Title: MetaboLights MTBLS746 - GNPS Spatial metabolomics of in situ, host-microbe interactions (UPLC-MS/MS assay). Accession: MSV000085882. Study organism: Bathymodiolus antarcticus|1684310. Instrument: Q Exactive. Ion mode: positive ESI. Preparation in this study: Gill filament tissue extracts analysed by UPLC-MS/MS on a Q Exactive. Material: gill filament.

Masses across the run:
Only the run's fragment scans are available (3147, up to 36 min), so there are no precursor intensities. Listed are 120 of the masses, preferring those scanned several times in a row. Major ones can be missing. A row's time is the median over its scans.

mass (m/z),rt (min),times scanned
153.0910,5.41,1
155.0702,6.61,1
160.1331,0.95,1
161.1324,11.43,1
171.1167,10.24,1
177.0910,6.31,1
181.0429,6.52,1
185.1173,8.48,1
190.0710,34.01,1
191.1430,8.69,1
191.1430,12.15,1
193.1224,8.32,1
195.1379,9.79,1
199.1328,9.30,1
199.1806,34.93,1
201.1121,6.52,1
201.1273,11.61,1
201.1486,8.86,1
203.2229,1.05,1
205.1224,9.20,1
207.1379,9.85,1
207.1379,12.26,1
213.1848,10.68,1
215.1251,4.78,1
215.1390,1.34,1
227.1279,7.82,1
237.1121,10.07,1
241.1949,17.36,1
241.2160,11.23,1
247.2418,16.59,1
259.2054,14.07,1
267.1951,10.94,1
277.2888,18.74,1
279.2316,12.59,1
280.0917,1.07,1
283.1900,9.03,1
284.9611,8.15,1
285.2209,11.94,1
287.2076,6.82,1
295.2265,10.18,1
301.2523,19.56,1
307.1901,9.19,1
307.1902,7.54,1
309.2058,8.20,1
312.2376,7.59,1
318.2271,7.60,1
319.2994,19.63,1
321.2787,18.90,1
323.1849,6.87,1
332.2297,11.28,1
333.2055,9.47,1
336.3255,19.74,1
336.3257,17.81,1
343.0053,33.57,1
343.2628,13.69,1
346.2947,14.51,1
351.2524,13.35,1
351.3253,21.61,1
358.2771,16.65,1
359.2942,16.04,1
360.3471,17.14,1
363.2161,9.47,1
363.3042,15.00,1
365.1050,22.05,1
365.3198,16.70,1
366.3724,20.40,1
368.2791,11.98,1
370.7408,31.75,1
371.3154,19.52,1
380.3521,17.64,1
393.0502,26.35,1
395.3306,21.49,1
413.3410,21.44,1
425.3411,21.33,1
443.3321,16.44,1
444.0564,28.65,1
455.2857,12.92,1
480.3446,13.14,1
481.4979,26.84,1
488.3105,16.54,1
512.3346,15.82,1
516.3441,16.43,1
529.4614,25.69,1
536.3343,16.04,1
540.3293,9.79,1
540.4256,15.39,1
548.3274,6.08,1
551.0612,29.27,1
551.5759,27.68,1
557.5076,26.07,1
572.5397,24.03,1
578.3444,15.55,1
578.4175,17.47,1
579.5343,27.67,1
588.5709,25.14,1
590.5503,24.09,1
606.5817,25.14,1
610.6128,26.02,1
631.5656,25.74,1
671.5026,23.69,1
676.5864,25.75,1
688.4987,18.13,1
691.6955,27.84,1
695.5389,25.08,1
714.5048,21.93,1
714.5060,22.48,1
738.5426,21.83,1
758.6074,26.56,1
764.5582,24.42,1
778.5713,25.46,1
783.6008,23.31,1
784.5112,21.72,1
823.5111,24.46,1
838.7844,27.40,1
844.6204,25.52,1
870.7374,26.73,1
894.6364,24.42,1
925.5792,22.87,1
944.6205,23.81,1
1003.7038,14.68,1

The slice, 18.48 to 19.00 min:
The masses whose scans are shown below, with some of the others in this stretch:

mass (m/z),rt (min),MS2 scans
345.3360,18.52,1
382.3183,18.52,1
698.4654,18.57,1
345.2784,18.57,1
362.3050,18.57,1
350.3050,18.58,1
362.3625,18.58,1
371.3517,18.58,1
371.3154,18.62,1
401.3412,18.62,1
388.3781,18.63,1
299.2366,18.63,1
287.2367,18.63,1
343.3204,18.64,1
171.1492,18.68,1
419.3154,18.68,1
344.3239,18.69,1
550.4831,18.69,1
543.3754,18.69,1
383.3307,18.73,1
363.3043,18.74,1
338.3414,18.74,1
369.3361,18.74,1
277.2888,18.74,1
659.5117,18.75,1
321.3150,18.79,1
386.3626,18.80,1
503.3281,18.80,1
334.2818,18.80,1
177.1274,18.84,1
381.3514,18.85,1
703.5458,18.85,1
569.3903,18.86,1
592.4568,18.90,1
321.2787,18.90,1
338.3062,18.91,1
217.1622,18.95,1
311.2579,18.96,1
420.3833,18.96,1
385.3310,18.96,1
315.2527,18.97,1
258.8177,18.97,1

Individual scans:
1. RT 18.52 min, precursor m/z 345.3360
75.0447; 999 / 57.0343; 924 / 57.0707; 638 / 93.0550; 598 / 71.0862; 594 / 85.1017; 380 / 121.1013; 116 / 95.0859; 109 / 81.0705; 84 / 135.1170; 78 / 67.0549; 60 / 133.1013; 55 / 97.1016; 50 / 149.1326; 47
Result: C21H44O3, seen as [M+H]+: MG O-18:0. Compound class: ether monoacylglycerol.
Peak assignments: 57.0343 = C3H5O+ | 57.0707 = C4H9+ | 67.0549 = C5H7+ | 71.0862 = C5H11+ | 75.0447 = C3H7O2+ | 81.0705 = C6H9+ | 85.1017 = C6H13+ | 93.0550 = C3H9O3+ | 95.0859 = C7H11+ | 97.1016 = C7H13+

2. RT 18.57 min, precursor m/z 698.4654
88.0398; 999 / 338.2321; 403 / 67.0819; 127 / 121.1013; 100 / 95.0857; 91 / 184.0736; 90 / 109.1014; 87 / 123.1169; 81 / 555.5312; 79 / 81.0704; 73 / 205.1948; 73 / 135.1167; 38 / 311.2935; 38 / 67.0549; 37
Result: Small ions: 123.1169 C9H15+, 109.1014 C8H13+, 95.0857 C7H11+, 88.0398 C3H6NO2+, 81.0704 C6H9+.

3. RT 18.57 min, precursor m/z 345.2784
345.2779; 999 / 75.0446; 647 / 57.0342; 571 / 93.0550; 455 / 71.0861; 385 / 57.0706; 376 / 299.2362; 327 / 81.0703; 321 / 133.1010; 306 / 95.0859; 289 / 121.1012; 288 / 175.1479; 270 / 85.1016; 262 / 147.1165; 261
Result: Tentative composition C23H37O2+. Confidence 0.89.
Peak assignments: 57.0342 = C3H5O+ | 57.0706 = C4H9+ | 71.0861 = C5H11+ | 75.0446 = C3H7O2+ | 81.0703 = C6H9+ | 85.1016 = C6H13+ | 95.0859 = C7H11+ | 133.1010 = C10H13+ | 147.1165 = C11H15+ (loss of C12H22O2) | 175.1479 = C13H19+ (loss of C10H18O2) | 345.2779 = precursor

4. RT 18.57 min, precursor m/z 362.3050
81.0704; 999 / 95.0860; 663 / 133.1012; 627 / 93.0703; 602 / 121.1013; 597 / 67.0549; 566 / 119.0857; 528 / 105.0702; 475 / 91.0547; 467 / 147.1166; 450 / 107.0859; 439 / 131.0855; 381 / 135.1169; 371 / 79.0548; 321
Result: A weak lead: FA 23:5, C23H36O2, [M+NH4]+. Confidence 0.50.
Peak assignments: 67.0549 = C5H7+ | 79.0548 = C6H7+ | 81.0704 = C6H9+ | 91.0547 = C7H7+ | 93.0703 = C7H9+ | 95.0860 = C7H11+ | 105.0702 = C8H9+ | 107.0859 = C8H11+ | 119.0857 = C9H11+ | 131.0855 = C10H11+ | 133.1012 = C10H13+ | 135.1169 = C10H15+ | 147.1166 = C11H15+

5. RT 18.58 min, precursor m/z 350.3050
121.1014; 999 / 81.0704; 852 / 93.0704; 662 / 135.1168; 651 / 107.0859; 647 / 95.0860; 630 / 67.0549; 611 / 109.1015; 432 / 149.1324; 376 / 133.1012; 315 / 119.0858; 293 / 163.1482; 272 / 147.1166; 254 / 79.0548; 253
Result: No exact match. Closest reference: rosiptor, C=C1CCC2C(CN)C(C3(C)CCC(O)CC3CO)CCC12C ([M+H]+ 322.2741), shifted by +28.0313 (+C2H4). That gives C22H39NO2 ([M+H]+). The formula is firmer than the structure.
Peak assignments: 67.0549 = C5H7+ | 79.0548 = C6H7+ | 81.0704 = C6H9+ | 93.0704 = C7H9+ | 95.0860 = C7H11+ | 107.0859 = C8H11+ | 109.1015 = C8H13+ | 119.0858 = C9H11+ | 133.1012 = C10H13+ | 135.1168 = C10H15+ | 147.1166 = C11H15+ | 149.1324 = C11H17+ | 163.1482 = C12H19+ (loss of C10H21NO2)

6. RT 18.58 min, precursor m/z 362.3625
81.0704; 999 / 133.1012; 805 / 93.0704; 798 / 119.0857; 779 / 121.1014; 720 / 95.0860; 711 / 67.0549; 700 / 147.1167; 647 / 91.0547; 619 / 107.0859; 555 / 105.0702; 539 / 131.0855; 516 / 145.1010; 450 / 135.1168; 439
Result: Appears at about the same time as scan 1, and together they fit one molecule, C21H44O3, as [M+H]+ there and [M+NH4]+ here. From this scan alone: Small ions: 147.1167 C11H15+, 145.1010 C11H13+, 135.1168 C10H15+, 133.1012 C10H13+, 131.0855 C10H11+, 119.0857 C9H11+, 107.0859 C8H11+, 105.0702 C8H9+, 95.0860 C7H11+, 93.0704 C7H9+, 91.0547 C7H7+, 81.0704 C6H9+, 67.0549 C5H7+. Commonly read as 91.0547 (benzyl or tropylium), though other structures fit.

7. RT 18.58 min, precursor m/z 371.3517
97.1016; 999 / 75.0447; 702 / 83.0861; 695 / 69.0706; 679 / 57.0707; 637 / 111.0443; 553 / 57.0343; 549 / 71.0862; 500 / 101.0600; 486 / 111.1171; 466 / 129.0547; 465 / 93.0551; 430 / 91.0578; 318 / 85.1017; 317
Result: Ion C23H47O3+, likely [M+H]+ of C23H46O3; structure open. Confidence 0.93.
Peak assignments: 57.0343 = C3H5O+ | 57.0707 = C4H9+ | 69.0706 = C5H9+ | 71.0862 = C5H11+ | 75.0447 = C3H7O2+ | 83.0861 = C6H11+ | 85.1017 = C6H13+ | 93.0551 = C3H9O3+ | 97.1016 = C7H13+ | 101.0600 = C5H9O2+ | 111.1171 = C8H15+

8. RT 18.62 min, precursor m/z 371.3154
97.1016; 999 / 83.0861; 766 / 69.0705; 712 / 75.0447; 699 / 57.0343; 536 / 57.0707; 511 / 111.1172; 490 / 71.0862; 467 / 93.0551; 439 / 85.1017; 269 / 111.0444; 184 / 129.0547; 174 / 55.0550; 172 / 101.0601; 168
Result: Ion C22H43O4+, likely [M+H]+ of C22H42O4; structure open. Confidence 0.95.
Peak assignments: 55.0550 = C4H7+ | 57.0343 = C3H5O+ | 57.0707 = C4H9+ | 69.0705 = C5H9+ | 71.0862 = C5H11+ | 75.0447 = C3H7O2+ | 83.0861 = C6H11+ | 85.1017 = C6H13+ | 93.0551 = C3H9O3+ | 97.1016 = C7H13+ | 101.0601 = C5H9O2+ | 111.0444 = C6H7O2+ | 111.1172 = C8H15+ | 129.0547 = C6H9O3+

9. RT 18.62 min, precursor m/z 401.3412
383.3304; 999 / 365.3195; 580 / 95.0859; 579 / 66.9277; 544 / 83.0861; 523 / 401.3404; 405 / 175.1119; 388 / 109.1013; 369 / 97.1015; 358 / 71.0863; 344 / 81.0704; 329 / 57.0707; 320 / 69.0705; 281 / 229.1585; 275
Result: Ion C27H45O2+, likely [M+H]+ of C27H44O2; structure open. Confidence 0.82. Likely class: Steroids and steroid derivatives.
Peak assignments: 57.0707 = C4H9+ | 69.0705 = C5H9+ | 71.0863 = C5H11+ | 81.0704 = C6H9+ | 83.0861 = C6H11+ | 95.0859 = C7H11+ | 97.1015 = C7H13+ | 109.1013 = C8H13+ | 175.1119 = C12H15O+ | 229.1585 = C16H21O+ (loss of C11H24O) | 401.3404 = precursor
Chance of each structure for C27H44O2 [M+H]+: CC(C)CCCC(C)C1CCC2C3CC(O)C4=CC(=O)CCC4(C)C3CCC12C, p=0.09 | CC(C)CCCC(C)C1CCC2C3C(O)CC4=CCC(=O)CC4(C)C3CCC12C, p=0.06 | CC(C)CCCC(C)C1CCC2C3C(O)CC4CC(=O)C=CC4(C)C3CCC12C (in silico), p=0.04 | other, p=0.81

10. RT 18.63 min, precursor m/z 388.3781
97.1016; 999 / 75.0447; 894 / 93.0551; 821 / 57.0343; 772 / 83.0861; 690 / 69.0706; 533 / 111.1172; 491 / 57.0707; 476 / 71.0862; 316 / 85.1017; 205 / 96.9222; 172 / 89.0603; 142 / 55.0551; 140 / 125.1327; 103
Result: Appears at about the same time as scan 7, and the two masses fit one molecule, C23H46O3, as [M+H]+ there and [M+NH4]+ here. That would make the ion C23H50NO3+.
Peak assignments: 55.0551 = C4H7+ | 57.0343 = C3H5O+ | 57.0707 = C4H9+ | 69.0706 = C5H9+ | 71.0862 = C5H11+ | 75.0447 = C3H7O2+ | 83.0861 = C6H11+ | 85.1017 = C6H13+ | 93.0551 = C3H9O3+ | 97.1016 = C7H13+ | 111.1172 = C8H15+ | 125.1327 = C9H17+

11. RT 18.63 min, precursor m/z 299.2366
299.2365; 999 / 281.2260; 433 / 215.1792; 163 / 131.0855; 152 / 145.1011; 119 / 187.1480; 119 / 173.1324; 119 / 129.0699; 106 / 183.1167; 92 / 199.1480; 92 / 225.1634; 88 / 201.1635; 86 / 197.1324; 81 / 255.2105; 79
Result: Ion formula C21H31O+; adduct and structure open. Confidence 1.00.
Peak assignments: 129.0699 = C10H9+ (loss of C11H22O) | 131.0855 = C10H11+ (loss of C11H20O) | 145.1011 = C11H13+ (loss of C10H18O) | 173.1324 = C13H17+ (loss of C8H14O) | 183.1167 = C14H15+ (loss of C7H16O) | 187.1480 = C14H19+ (loss of C7H12O) | 197.1324 = C15H17+ (loss of C6H14O) | 199.1480 = C15H19+ (loss of C6H12O) | 201.1635 = C15H21+ (loss of C6H10O) | 215.1792 = C16H23+ (loss of C5H8O) | 225.1634 = C17H21+ (loss of C4H10O) | 255.2105 = C19H27+ (loss of C2H4O) | 299.2365 = precursor

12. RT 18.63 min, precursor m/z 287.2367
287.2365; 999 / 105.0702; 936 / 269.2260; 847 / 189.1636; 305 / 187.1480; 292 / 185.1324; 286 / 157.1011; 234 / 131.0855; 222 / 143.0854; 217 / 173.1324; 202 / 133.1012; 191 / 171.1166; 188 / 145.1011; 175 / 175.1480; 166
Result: Ion formula C20H31O+; adduct and structure open. Confidence 1.00. Likely class: Fatty Acyls.
Peak assignments: 105.0702 = C8H9+ (loss of C12H22O) | 131.0855 = C10H11+ (loss of C10H20O) | 133.1012 = C10H13+ (loss of C10H18O) | 143.0854 = C11H11+ (loss of C9H20O) | 145.1011 = C11H13+ (loss of C9H18O) | 157.1011 = C12H13+ (loss of C8H18O) | 171.1166 = C13H15+ (loss of C7H16O) | 173.1324 = C13H17+ (loss of C7H14O) | 175.1480 = C13H19+ (loss of C7H12O) | 185.1324 = C14H17+ (loss of C6H14O) | 187.1480 = C14H19+ (loss of C6H12O) | 189.1636 = C14H21+ (loss of C6H10O) | 287.2365 = precursor

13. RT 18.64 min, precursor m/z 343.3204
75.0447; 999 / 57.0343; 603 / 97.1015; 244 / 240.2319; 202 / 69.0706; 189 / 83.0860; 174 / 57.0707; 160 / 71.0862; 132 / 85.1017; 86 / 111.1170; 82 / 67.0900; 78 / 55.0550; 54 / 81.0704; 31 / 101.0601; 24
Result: A weak lead: MG O-18:1, C21H42O3, [M+H]+. Confidence 0.63.
Peak assignments: 55.0550 = C4H7+ | 57.0343 = C3H5O+ | 57.0707 = C4H9+ | 69.0706 = C5H9+ | 71.0862 = C5H11+ | 75.0447 = C3H7O2+ | 83.0860 = C6H11+ | 85.1017 = C6H13+ | 97.1015 = C7H13+ | 111.1170 = C8H15+

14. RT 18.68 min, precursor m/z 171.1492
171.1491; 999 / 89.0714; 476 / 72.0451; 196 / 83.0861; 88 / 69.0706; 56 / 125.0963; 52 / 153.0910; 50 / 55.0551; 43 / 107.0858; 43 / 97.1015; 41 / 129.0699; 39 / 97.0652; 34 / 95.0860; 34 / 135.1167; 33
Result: Tentatively 3-Cyclohexyl-1,1-dimethylurea, CN(C)C(=O)NC1CCCCC1 or a related isomer (C9H18N2O, [M+H]+). Confidence 0.54.
Peak assignments: 55.0551 = C4H7+ (loss of C5H12N2O) | 69.0706 = C5H9+ (loss of C4H10N2O) | 72.0451 = C3H6NO+ (loss of C6H13N) | 83.0861 = C6H11+ (loss of C3H8N2O) | 89.0714 = C3H9N2O+ (loss of C6H10) | 95.0860 = C7H11+ (loss of C2H8N2O) | 97.0652 = C6H9O+ (loss of C3H10N2) | 97.1015 = C7H13+ (loss of C2H6N2O) | 107.0858 = C8H11+ | 125.0963 = C8H13O+ (loss of CH6N2) | 171.1491 = precursor
Chance of each structure for C9H18N2O [M+H]+: 3-Cyclohexyl-1,1-dimethylurea, CN(C)C(=O)NC1CCCCC1, p=0.29 | other, p=0.71

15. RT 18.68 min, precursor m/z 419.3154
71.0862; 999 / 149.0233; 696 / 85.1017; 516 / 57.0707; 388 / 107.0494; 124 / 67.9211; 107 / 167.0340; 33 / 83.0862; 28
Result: Ion C26H43O4+, likely [M+H]+ of C26H42O4; structure open. Confidence 0.97. Likely class: Benzene and substituted derivatives.
Peak assignments: 57.0707 = C4H9+ | 71.0862 = C5H11+ | 85.1017 = C6H13+ | 107.0494 = C7H7O+ | 149.0233 = C8H5O3+

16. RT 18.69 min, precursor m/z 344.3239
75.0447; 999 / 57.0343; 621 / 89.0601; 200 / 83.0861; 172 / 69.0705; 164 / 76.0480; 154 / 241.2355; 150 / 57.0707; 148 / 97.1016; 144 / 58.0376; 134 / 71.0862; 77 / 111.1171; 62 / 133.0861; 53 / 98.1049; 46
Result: A weak lead: MG O-18:1, C21H42O3, [M+H]+. The selected precursor is its M+1 isotope peak. Confidence 0.61.

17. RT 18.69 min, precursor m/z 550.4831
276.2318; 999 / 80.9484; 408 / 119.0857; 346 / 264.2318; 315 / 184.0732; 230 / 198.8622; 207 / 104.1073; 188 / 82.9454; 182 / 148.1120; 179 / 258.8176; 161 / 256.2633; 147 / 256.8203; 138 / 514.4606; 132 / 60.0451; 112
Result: Tentative composition C34H64NO4+.

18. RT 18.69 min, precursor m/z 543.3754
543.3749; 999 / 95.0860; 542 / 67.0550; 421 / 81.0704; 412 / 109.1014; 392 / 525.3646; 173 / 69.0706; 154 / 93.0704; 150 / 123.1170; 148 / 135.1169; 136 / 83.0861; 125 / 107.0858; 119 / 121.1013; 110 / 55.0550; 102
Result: Small ions: 135.1169 C10H15+, 123.1170 C9H15+, 109.1014 C8H13+, 107.0858 C8H11+, 95.0860 C7H11+, 93.0704 C7H9+, 83.0861 C6H11+, 81.0704 C6H9+, 69.0706 C5H9+.

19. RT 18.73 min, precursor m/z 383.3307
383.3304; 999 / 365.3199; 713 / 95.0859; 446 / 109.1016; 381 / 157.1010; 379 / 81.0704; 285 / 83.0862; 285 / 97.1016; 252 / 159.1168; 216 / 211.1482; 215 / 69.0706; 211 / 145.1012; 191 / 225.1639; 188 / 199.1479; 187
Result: Ion formula C27H43O+; adduct and structure open. Confidence 1.00. Likely class: Steroids and steroid derivatives.
Peak assignments: 69.0706 = C5H9+ | 81.0704 = C6H9+ | 83.0862 = C6H11+ | 95.0859 = C7H11+ | 97.1016 = C7H13+ | 109.1016 = C8H13+ | 145.1012 = C11H13+ | 157.1010 = C12H13+ | 159.1168 = C12H15+ | 199.1479 = C15H19+ (loss of C12H24O) | 211.1482 = C16H19+ (loss of C11H24O) | 225.1639 = C17H21+ (loss of C10H22O) | 383.3304 = precursor

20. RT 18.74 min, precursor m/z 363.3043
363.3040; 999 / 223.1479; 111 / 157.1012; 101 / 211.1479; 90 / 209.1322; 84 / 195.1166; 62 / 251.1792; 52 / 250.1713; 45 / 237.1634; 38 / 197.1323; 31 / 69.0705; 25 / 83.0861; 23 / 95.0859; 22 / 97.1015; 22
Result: Ion formula C27H39+; adduct and structure open. Confidence 0.91.
Peak assignments: 69.0705 = C5H9+ | 83.0861 = C6H11+ | 95.0859 = C7H11+ | 97.1015 = C7H13+ | 157.1012 = C12H13+ | 195.1166 = C15H15+ (loss of C12H24) | 197.1323 = C15H17+ (loss of C12H22) | 209.1322 = C16H17+ (loss of C11H22) | 211.1479 = C16H19+ (loss of C11H20) | 223.1479 = C17H19+ (loss of C10H20) | 237.1634 = C18H21+ (loss of C9H18) | 250.1713 = C19H22+• | 251.1792 = C19H23+ (loss of C8H16) | 363.3040 = precursor

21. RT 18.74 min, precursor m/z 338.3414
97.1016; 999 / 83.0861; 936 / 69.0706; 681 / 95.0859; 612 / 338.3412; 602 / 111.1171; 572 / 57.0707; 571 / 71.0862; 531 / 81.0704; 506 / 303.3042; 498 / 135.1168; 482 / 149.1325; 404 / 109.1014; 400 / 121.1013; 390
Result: Ion C22H44NO+, likely [M+H]+ of C22H43NO; structure open. Confidence 0.96. Likely class: Fatty Acyls.
Peak assignments: 57.0707 = C4H9+ | 69.0706 = C5H9+ | 71.0862 = C5H11+ | 81.0704 = C6H9+ | 83.0861 = C6H11+ | 95.0859 = C7H11+ | 97.1016 = C7H13+ | 109.1014 = C8H13+ | 111.1171 = C8H15+ | 135.1168 = C10H15+ | 149.1325 = C11H17+ | 338.3412 = precursor

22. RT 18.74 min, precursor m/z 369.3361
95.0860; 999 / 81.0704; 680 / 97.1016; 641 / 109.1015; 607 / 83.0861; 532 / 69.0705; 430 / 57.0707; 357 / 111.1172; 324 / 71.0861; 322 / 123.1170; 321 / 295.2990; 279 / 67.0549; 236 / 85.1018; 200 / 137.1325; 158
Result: Ion formula C23H45O3+; adduct and structure open. Confidence 1.00.
Peak assignments: 57.0707 = C4H9+ | 67.0549 = C5H7+ | 69.0705 = C5H9+ | 71.0861 = C5H11+ | 81.0704 = C6H9+ | 83.0861 = C6H11+ | 85.1018 = C6H13+ | 95.0860 = C7H11+ | 97.1016 = C7H13+ | 109.1015 = C8H13+ | 111.1172 = C8H15+ | 123.1170 = C9H15+ | 137.1325 = C10H17+

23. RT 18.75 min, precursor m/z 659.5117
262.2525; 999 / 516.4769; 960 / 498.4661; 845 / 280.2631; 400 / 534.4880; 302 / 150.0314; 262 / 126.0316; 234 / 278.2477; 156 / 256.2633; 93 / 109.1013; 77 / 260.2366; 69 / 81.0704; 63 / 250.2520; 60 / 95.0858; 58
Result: Tentative composition C36H72N2O6P+.

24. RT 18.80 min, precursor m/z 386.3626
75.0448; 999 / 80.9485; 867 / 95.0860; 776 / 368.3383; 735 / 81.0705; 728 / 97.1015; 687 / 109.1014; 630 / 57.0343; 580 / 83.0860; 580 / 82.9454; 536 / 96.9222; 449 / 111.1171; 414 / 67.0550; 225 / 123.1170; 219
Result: Ion C23H48NO3+, likely [M+NH4]+ of C23H44O3; structure open. Confidence 0.76.
Peak assignments: 57.0343 = C3H5O+ | 67.0550 = C5H7+ | 75.0448 = C3H7O2+ | 81.0705 = C6H9+ | 83.0860 = C6H11+ | 95.0860 = C7H11+ | 97.1015 = C7H13+ | 109.1014 = C8H13+ | 111.1171 = C8H15+ | 123.1170 = C9H15+

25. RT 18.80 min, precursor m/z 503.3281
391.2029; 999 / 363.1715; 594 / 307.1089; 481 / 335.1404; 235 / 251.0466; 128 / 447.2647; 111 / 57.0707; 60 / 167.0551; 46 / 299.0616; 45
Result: Ion formula C30H48O4P+; adduct and structure open.

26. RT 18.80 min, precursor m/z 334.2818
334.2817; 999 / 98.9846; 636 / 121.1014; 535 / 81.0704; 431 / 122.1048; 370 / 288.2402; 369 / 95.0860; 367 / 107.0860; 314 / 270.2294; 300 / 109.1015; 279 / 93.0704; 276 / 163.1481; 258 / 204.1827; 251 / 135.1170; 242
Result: Precursor loses C2H6O to 288.2402. Small ions: 109.1015 C8H13+, 107.0860 C8H11+, 95.0860 C7H11+, 93.0704 C7H9+, 81.0704 C6H9+.

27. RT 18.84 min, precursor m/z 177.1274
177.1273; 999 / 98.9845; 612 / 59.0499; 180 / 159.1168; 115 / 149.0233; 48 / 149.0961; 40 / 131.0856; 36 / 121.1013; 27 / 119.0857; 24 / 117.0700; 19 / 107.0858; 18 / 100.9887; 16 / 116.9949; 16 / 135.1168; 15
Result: Ion formula C12H17O+; adduct and structure open.

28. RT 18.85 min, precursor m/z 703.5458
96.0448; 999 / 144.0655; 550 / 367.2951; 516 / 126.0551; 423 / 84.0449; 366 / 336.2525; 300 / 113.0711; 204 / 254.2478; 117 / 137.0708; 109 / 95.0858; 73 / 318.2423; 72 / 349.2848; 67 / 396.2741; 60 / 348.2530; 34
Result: Small ions: 144.0655 C6H10NO3+, 137.0708 C7H9N2O+, 126.0551 C6H8NO2+, 113.0711 C5H9N2O+, 96.0448 C5H6NO+, 95.0858 C7H11+, 84.0449 C4H6NO+. Commonly read as 84.0449 (glutamate or glutamine fragment), though other structures fit.

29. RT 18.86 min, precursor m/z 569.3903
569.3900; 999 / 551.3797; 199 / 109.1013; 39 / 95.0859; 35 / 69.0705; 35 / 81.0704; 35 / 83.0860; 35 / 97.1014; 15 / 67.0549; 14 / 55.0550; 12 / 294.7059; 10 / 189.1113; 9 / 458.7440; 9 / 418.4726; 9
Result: Small ions: 109.1013 C8H13+, 97.1014 C7H13+, 95.0859 C7H11+, 83.0860 C6H11+, 81.0704 C6H9+, 69.0705 C5H9+, 67.0549 C5H7+.

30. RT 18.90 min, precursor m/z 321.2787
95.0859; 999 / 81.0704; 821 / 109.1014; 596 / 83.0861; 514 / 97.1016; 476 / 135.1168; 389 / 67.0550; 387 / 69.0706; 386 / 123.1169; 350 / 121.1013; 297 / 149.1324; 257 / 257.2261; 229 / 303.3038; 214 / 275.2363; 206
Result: A weak lead: FA 20:2;O methyl ester, C21H38O3, [M+H-H2O]+. Confidence 0.82.
Peak assignments: 67.0550 = C5H7+ | 69.0706 = C5H9+ | 81.0704 = C6H9+ | 83.0861 = C6H11+ | 95.0859 = C7H11+ | 97.1016 = C7H13+ | 109.1014 = C8H13+ | 123.1169 = C9H15+ (loss of C12H22O2) | 135.1168 = C10H15+ (loss of C11H22O2) | 149.1324 = C11H17+ (loss of C10H20O2) | 257.2261 = C19H29+

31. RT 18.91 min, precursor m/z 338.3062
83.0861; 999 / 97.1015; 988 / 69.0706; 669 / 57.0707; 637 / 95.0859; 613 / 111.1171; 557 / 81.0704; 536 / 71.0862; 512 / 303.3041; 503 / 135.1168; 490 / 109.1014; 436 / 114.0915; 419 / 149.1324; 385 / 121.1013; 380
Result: Tentative composition C21H40NO2+. A better scan would help confirm this. Confidence 0.73.
Peak assignments: 57.0707 = C4H9+ | 69.0706 = C5H9+ | 71.0862 = C5H11+ | 81.0704 = C6H9+ | 83.0861 = C6H11+ | 95.0859 = C7H11+ | 97.1015 = C7H13+ | 109.1014 = C8H13+ | 111.1171 = C8H15+ | 114.0915 = C6H12NO+ | 135.1168 = C10H15+ | 149.1324 = C11H17+ (loss of C10H23NO2)

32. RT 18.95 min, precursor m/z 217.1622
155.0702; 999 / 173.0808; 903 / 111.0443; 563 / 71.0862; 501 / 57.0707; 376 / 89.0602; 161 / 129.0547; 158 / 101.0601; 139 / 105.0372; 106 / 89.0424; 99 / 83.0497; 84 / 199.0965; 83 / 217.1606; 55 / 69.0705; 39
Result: Small ions: 71.0862 C5H11+.

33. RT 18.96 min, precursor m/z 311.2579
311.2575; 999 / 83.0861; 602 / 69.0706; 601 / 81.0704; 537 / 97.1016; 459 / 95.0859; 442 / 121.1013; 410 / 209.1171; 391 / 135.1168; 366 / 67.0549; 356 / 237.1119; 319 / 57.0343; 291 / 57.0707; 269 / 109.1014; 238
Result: Ion C19H35O3+, likely [M+H-H2O]+ of C19H36O4; structure open. Confidence 0.88. Likely class: Glycerolipids.
Peak assignments: 57.0343 = C3H5O+ | 57.0707 = C4H9+ | 67.0549 = C5H7+ | 69.0706 = C5H9+ | 81.0704 = C6H9+ | 83.0861 = C6H11+ | 95.0859 = C7H11+ | 97.1016 = C7H13+ | 109.1014 = C8H13+ | 135.1168 = C10H15+ (loss of C9H20O3) | 311.2575 = precursor

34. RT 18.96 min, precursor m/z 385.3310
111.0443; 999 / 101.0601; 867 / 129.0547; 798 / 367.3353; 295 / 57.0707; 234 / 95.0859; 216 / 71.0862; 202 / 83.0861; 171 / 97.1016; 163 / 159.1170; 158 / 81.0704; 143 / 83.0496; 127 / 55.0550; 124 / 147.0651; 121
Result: Tentatively 6-heptadecoxy-6-oxohexanoic acid, CCCCCCCCCCCCCCCCCOC(=O)CCCCC(=O)O or a related isomer (C23H44O4, [M+H]+). Confidence 0.52. Likely class: Fatty Acyls.
Peak assignments: 55.0550 = C4H7+ | 57.0707 = C4H9+ | 71.0862 = C5H11+ | 81.0704 = C6H9+ | 83.0496 = C5H7O+ | 83.0861 = C6H11+ | 95.0859 = C7H11+ | 97.1016 = C7H13+ | 101.0601 = C5H9O2+ | 111.0443 = C6H7O2+ | 129.0547 = C6H9O3+ | 147.0651 = C6H11O4+ | 159.1170 = C12H15+
Chance of each structure for C23H44O4 [M+H]+: 6-heptadecoxy-6-oxohexanoic acid, CCCCCCCCCCCCCCCCCOC(=O)CCCCC(=O)O, p=0.32 | 6-heptadecan-9-yloxy-6-oxohexanoic acid, CCCCCCCCC(CCCCCCCC)OC(=O)CCCCC(=O)O, p=0.06 | other, p=0.62

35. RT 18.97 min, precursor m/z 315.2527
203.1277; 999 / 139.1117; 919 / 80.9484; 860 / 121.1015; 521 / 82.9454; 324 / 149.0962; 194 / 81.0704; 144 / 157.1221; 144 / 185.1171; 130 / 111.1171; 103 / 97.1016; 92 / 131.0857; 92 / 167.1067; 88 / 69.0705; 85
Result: Ion C18H35O4+, likely [M+H]+ of C18H34O4; structure open. Confidence 1.00. Likely class: Fatty Acyls.
Peak assignments: 69.0705 = C5H9+ | 81.0704 = C6H9+ | 97.1016 = C7H13+ | 111.1171 = C8H15+ | 131.0857 = C10H11+ | 139.1117 = C9H15O+ (loss of C9H20O3) | 149.0962 = C10H13O+ | 157.1221 = C9H17O2+ (loss of C9H18O2) | 167.1067 = C10H15O2+ | 185.1171 = C10H17O3+ (loss of C8H18O) | 203.1277 = C10H19O4+ (loss of C8H16)
Chance of each structure for C18H34O4 [M+H]+: Dibutyl sebacate, CCCCOC(=O)CCCCCCCCC(=O)OCCCC, p=0.28 | bis(2-methylpropyl) decanedioate, CC(C)COC(=O)CCCCCCCCC(=O)OCC(C)C, p=0.06 | 1-O-butyl 10-O-(2-methylpropyl) decanedioate, CCCCOC(=O)CCCCCCCCC(=O)OCC(C)C, p=0.03 | other, p=0.63

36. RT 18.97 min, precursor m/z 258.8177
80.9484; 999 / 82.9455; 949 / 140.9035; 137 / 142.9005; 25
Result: Reads as inorganic or metal-containing ion. Confidence 0.80.

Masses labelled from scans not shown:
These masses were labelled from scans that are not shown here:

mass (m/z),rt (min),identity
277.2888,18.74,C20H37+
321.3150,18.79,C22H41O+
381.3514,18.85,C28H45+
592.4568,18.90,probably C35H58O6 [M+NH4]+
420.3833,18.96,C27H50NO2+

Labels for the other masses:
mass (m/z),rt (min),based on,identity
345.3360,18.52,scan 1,"putatively MG O-18:0, C21H44O3 [M+H]+"
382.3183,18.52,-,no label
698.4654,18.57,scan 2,no label
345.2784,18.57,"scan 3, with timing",probably [M+H]+ of the molecule that gives 362.3050 (tentatively FA 23:5)
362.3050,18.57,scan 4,"tentatively FA 23:5, C23H36O2 [M+NH4]+"
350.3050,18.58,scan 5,probably C22H39NO2 [M+H]+
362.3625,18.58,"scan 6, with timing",probably [M+NH4]+ of the molecule that gives 345.3360 (putatively MG O-18:0)
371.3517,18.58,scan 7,probably C23H46O3 [M+H]+
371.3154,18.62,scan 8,probably C22H42O4 [M+H]+
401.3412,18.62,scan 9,probably C27H44O2 [M+H]+
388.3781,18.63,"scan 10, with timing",probably [M+NH4]+ of the molecule that gives 371.3517 (C23H46O3)
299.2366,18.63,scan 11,C21H31O+
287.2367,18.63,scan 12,C20H31O+
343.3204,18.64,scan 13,"tentatively MG O-18:1, C21H42O3 [M+H]+"
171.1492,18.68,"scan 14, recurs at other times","tentatively 3-Cyclohexyl-1,1-dimethylurea or an isomer, C9H18N2O [M+H]+ (perhaps background, or a peak's tail)"
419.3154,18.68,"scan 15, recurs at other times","probably C26H42O4 [M+H]+ (perhaps background, or a peak's tail)"
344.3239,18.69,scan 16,perhaps an isotope peak of C21H43O3+
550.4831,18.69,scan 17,tentatively C34H64NO4+
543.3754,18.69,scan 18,no label
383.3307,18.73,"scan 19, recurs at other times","C27H43O+ (perhaps background, or a peak's tail)"
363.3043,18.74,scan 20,C27H39+
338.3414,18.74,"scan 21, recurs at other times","probably C22H43NO [M+H]+ (perhaps background, or a peak's tail)"
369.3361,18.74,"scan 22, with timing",probably [M+H]+ of the molecule that gives 386.3626 (C23H44O3)
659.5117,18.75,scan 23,tentatively C36H72N2O6P+
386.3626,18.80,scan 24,probably C23H44O3 [M+NH4]+
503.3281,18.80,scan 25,probably C30H48O4P+
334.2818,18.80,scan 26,no label
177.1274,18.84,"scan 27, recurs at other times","probably C12H17O+ (perhaps background, or a peak's tail)"
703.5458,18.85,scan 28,no label
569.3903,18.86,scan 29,no label
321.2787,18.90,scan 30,"tentatively FA 20:2;O methyl ester, C21H38O3 [M+H-H2O]+"
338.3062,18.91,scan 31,tentatively C21H40NO2+
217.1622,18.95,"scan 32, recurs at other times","no label (perhaps background, or a peak's tail)"
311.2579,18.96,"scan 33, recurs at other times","probably C19H36O4 [M+H-H2O]+ (perhaps background, or a peak's tail)"
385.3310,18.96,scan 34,"tentatively 6-heptadecoxy-6-oxohexanoic acid or an isomer, C23H44O4 [M+H]+"
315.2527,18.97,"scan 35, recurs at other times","probably C18H34O4 [M+H]+ (perhaps background, or a peak's tail)"
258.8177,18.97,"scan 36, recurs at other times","probably an inorganic or metal-containing ion (perhaps background, or a peak's tail)"

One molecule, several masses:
- At 18.52 min, 2 masses probably come from one molecule, putatively MG O-18:0 (C21H44O3): 345.3360 [M+H]+ and 362.3625 [M+NH4]+.
- At 18.57 min, 2 masses probably come from one molecule, tentatively FA 23:5 (C23H36O2): 362.3050 [M+NH4]+ and 345.2784 [M+H]+.
- At 18.58 min, 2 masses probably come from one molecule, C23H46O3: 371.3517 [M+H]+ and 388.3781 [M+NH4]+.
- At 18.80 min, 2 masses probably come from one molecule, C23H44O3: 386.3626 [M+NH4]+ and 369.3361 [M+H]+.